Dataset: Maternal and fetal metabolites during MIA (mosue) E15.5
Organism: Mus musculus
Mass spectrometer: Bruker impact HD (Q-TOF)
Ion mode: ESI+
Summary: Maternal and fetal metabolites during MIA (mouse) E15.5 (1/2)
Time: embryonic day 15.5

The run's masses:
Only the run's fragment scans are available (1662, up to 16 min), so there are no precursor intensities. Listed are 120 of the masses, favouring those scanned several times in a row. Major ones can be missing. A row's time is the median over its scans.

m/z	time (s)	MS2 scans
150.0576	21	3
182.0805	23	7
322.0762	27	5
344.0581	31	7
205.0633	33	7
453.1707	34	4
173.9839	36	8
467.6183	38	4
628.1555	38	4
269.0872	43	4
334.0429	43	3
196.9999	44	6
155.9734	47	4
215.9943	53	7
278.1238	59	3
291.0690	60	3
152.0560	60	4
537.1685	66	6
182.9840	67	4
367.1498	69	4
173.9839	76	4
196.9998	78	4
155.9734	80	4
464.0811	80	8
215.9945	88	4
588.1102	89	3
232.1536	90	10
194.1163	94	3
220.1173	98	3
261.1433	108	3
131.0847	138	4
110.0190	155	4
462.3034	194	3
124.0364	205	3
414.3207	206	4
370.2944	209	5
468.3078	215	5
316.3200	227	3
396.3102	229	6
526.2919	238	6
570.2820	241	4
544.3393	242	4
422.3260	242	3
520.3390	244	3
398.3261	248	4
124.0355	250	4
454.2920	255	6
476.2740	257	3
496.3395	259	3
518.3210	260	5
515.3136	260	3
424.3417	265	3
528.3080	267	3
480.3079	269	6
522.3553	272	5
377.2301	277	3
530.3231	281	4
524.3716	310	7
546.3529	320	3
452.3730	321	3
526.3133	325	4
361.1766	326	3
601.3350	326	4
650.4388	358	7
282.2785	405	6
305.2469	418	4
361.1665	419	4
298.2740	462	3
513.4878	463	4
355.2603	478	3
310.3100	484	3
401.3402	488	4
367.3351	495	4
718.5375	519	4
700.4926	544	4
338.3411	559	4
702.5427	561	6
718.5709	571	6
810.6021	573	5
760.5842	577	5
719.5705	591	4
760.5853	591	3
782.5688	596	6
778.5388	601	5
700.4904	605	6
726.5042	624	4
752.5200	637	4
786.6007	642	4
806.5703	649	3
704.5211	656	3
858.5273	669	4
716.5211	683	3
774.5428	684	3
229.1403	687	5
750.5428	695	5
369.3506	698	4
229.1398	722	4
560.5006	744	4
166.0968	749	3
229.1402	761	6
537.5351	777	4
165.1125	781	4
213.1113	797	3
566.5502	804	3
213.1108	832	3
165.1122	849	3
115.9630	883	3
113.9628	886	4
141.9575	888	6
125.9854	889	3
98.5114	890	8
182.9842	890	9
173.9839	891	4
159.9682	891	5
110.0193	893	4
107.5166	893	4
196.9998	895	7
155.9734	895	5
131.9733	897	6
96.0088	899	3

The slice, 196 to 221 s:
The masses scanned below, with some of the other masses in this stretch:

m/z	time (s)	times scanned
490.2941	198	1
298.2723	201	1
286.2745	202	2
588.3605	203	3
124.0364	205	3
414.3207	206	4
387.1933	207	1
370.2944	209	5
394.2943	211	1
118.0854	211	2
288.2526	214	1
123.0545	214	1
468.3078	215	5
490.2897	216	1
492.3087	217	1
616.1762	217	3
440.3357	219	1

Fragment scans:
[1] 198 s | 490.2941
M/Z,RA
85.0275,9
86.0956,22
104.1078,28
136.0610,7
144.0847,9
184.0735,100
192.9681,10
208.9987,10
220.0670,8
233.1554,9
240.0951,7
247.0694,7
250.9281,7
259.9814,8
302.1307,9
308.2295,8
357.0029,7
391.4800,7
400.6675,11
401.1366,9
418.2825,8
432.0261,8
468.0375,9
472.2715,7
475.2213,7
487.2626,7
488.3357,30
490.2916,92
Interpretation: Level 3: LPC 16:3 | C24H44NO7P | [M+H]+.
Peaks: 85.0275 = C4H5O2+; 86.0956 = C5H12N+; 208.9987 = C9H6O4P+; 490.2916 = C24H45NO7P+ precursor

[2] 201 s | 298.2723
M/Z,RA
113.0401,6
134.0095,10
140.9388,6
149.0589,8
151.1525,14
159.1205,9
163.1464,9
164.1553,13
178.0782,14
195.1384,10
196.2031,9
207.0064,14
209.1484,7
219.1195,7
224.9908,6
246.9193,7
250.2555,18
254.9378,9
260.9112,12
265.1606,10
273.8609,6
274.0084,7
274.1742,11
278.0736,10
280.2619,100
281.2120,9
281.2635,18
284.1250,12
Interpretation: Best ion formula, uncertain: C18H36NO2+.

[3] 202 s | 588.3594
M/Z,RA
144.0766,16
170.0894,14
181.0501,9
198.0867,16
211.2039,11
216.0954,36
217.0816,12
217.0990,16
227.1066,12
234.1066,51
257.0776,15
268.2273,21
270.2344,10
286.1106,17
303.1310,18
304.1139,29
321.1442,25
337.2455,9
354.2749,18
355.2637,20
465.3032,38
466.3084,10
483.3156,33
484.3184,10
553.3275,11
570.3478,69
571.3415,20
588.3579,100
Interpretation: Ion C27H50N5O9+, likely [M+H]+ of C27H49N5O9; structure open. A better scan would help confirm this.
Peaks: 144.0766 = C5H10N3O2+; 198.0867 = C8H12N3O3+; 211.2039 = C14H27O+; 217.0816 = C8H13N2O5+; 227.1066 = C15H15O2+; 234.1066 = C8H16N3O5+; 257.0776 = C13H11N3O3+•; 268.2273 = C16H30NO2+; 321.1442 = C16H21N2O5+; 483.3156 = C24H43N4O6+; 570.3478 = C27H48N5O8+ loss of H2O; 588.3579 = C27H50N5O9+ precursor

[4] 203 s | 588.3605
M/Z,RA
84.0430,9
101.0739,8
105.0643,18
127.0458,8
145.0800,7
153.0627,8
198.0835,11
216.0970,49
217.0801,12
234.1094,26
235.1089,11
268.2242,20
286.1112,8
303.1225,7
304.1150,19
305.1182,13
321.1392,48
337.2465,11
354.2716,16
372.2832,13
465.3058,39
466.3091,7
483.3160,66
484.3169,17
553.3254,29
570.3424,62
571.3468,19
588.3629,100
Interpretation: No confident formula. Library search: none.

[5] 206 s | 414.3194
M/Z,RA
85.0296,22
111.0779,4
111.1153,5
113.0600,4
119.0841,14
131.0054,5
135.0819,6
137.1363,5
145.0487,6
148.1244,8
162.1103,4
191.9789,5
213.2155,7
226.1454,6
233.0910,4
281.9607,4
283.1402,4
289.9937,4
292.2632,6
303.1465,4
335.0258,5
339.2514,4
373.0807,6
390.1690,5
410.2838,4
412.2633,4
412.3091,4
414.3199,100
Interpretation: By mass alone: 119.0841 C9H11+, 113.0600 C6H9O2+. No confident formula. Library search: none.

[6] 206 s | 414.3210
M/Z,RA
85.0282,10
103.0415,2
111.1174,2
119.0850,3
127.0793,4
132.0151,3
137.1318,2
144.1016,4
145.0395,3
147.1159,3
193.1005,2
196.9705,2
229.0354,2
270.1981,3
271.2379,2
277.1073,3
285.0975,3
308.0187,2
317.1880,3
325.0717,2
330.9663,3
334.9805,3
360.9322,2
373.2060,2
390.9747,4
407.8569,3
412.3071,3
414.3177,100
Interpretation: Lipid: CAR 16:1;O (C23H43NO5, [M+H]+). Only the carbons, unsaturation and extra oxygens of the chain are known.
Peaks: 85.0282 = C4H5O2+; 103.0415 = C7H5N+•; 119.0850 = C9H11+; 137.1318 = C10H17+; 144.1016 = C7H14NO2+; 147.1159 = C11H15+; 193.1005 = C15H13+; 414.3177 = C23H44NO5+ precursor

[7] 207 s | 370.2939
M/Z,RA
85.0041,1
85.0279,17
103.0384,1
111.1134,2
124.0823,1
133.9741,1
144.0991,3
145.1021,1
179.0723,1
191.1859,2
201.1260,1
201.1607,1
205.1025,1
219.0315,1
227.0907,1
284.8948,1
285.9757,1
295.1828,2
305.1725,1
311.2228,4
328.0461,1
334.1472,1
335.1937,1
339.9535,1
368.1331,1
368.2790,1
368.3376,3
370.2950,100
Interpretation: The ion is C21H40NO4+.
Peaks: 85.0279 = C4H5O2+; 103.0384 = C4H7O3+; 201.1260 = C14H17O+; 370.2950 = C21H40NO4+ precursor

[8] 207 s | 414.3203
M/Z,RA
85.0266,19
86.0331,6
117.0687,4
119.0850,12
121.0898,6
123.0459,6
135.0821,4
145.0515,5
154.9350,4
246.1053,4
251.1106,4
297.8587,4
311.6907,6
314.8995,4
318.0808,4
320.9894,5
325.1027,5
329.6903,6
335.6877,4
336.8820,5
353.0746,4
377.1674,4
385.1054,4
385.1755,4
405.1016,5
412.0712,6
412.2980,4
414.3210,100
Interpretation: By mass alone: 119.0850 C9H11+, 117.0687 C9H9+. No confident formula. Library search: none.

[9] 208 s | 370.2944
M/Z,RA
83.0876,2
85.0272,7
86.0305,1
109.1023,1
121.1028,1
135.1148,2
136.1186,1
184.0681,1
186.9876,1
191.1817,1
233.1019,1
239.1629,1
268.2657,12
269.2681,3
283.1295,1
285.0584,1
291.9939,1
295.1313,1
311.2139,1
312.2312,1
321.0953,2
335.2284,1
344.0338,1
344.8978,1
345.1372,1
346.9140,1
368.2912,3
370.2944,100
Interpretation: Best ion formula, uncertain: C21H40NO4+.

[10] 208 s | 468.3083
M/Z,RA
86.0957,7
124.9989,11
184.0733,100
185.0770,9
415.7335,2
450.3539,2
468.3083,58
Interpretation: The ion is C22H47NO7P+.
Peaks: 86.0957 = C5H12N+; 124.9989 = C2H6O4P+; 184.0733 = C5H15NO4P+; 468.3083 = C22H47NO7P+ precursor

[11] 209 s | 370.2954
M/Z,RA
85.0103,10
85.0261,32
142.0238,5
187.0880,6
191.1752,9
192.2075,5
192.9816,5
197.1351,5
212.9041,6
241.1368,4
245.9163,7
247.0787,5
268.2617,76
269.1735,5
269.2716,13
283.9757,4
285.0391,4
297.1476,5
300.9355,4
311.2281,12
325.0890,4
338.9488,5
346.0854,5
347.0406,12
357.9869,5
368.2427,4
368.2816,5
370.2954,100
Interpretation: Best ion formula, uncertain: C21H40NO4+.

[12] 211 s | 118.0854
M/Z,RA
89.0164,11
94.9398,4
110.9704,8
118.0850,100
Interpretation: Best ion formula, uncertain: C5H12NO2+. A better scan would help confirm this.

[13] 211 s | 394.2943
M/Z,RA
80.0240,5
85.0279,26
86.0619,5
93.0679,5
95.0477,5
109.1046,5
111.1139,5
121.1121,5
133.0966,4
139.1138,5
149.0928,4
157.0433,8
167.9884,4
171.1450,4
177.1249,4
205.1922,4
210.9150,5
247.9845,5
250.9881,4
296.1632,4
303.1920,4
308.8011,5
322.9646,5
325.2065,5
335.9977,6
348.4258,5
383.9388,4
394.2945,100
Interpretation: Best ion formula, uncertain: C23H40NO4+.

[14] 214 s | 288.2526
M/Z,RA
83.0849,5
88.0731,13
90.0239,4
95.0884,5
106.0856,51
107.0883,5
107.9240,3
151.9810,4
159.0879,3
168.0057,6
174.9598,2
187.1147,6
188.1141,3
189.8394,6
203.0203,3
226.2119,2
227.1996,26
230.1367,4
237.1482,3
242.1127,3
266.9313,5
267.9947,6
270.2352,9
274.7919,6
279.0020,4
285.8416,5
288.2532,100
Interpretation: Tentatively Lauryl diethanolamide, CCCCCCCCCCCC(=O)N(CCO)CCO or a related isomer (C16H33NO3, [M+H]+). Likely class: Fatty Acyls.
Peaks: 83.0849 = C6H11+; 106.0856 = C4H12NO2+; 227.1996 = C14H27O2+ loss of C2H7NO; 288.2532 = C16H34NO3+ precursor

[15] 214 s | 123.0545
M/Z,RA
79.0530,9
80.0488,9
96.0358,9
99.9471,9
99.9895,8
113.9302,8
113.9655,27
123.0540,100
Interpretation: Best ion formula, uncertain: C6H7N2O+. The call may need more than this one scan.

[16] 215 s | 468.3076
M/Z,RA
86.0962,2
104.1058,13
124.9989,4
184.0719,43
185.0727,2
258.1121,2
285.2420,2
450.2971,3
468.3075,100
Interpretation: [M+H]+ of LPC 14:0, C22H46NO7P (rule-based lipid annotation).
Peaks: 86.0962 = C5H12N+; 104.1058 = C5H14NO+; 124.9989 = C2H6O4P+; 184.0719 = C5H15NO4P+; 285.2420 = C17H33O3+; 450.2971 = C22H45NO6P+ loss of H2O; 468.3075 = C22H47NO7P+ precursor

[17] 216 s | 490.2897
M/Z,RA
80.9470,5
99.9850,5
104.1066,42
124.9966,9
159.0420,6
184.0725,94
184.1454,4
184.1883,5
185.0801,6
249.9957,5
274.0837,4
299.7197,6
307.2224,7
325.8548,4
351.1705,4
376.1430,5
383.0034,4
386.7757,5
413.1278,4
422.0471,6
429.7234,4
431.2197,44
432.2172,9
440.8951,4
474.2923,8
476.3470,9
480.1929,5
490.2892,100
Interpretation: Appears at about the same time as scan 16, and together they fit one molecule, C22H46NO7P, as [M+H]+ there and [M+Na]+ here. So this ion is probably C22H46NNaO7P+.
Peaks: 104.1066 = C5H14NO+; 185.0801 = C9H13O4+; 307.2224 = C17H32NaO3+; 490.2892 = C22H46NNaO7P+ precursor

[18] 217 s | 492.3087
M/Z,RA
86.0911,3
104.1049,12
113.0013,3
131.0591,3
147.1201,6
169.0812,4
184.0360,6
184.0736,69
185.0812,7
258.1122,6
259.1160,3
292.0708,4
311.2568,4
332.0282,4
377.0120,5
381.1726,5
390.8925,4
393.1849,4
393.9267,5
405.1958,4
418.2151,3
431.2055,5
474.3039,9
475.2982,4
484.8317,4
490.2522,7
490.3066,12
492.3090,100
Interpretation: The ion is C24H47NO7P+.

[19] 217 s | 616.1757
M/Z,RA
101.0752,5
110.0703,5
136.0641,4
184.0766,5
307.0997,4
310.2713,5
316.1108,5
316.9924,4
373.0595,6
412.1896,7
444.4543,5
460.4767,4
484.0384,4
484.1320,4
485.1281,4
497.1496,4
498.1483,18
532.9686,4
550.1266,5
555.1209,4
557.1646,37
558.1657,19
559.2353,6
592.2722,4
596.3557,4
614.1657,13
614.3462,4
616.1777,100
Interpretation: Mass differences fit C5H8O4 to 484.1320. By mass alone: 110.0703 C5H8N3+. No confident formula. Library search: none.

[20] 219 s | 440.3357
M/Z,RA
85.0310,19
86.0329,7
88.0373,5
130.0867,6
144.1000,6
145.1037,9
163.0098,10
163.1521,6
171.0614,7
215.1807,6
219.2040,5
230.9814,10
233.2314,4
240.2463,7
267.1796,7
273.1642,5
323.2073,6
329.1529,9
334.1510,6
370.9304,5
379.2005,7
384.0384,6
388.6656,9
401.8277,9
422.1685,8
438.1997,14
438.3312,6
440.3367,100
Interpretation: Best ion formula, uncertain: C25H46NO5+. A better scan would help confirm this.

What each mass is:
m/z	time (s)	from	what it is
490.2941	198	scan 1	LPC 16:3, C24H44NO7P [M+H]+
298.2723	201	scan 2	tentatively C18H36NO2+
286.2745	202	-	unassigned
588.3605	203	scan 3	probably C27H49N5O9 [M+H]+
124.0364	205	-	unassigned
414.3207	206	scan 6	CAR 16:1;O, C23H43NO5 [M+H]+
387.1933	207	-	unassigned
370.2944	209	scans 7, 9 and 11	C21H40NO4+
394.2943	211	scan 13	tentatively C23H40NO4+
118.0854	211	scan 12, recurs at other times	tentatively C5H12NO2+ (perhaps background, or a peak's tail)
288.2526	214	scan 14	tentatively Lauryl diethanolamide or an isomer, C16H33NO3 [M+H]+, usually a lab contaminant
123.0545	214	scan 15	tentatively C6H7N2O+
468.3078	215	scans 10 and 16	LPC 14:0, C22H46NO7P [M+H]+
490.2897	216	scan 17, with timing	probably [M+Na]+ of the molecule that gives 468.3078 (LPC 14:0)
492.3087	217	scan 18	probably C24H47NO7P+
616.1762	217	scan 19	unassigned
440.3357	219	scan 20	tentatively C25H46NO5+

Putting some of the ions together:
- At 215 s, 2 masses probably come from one molecule, LPC 14:0 (C22H46NO7P): 468.3078 [M+H]+ and 490.2897 [M+Na]+.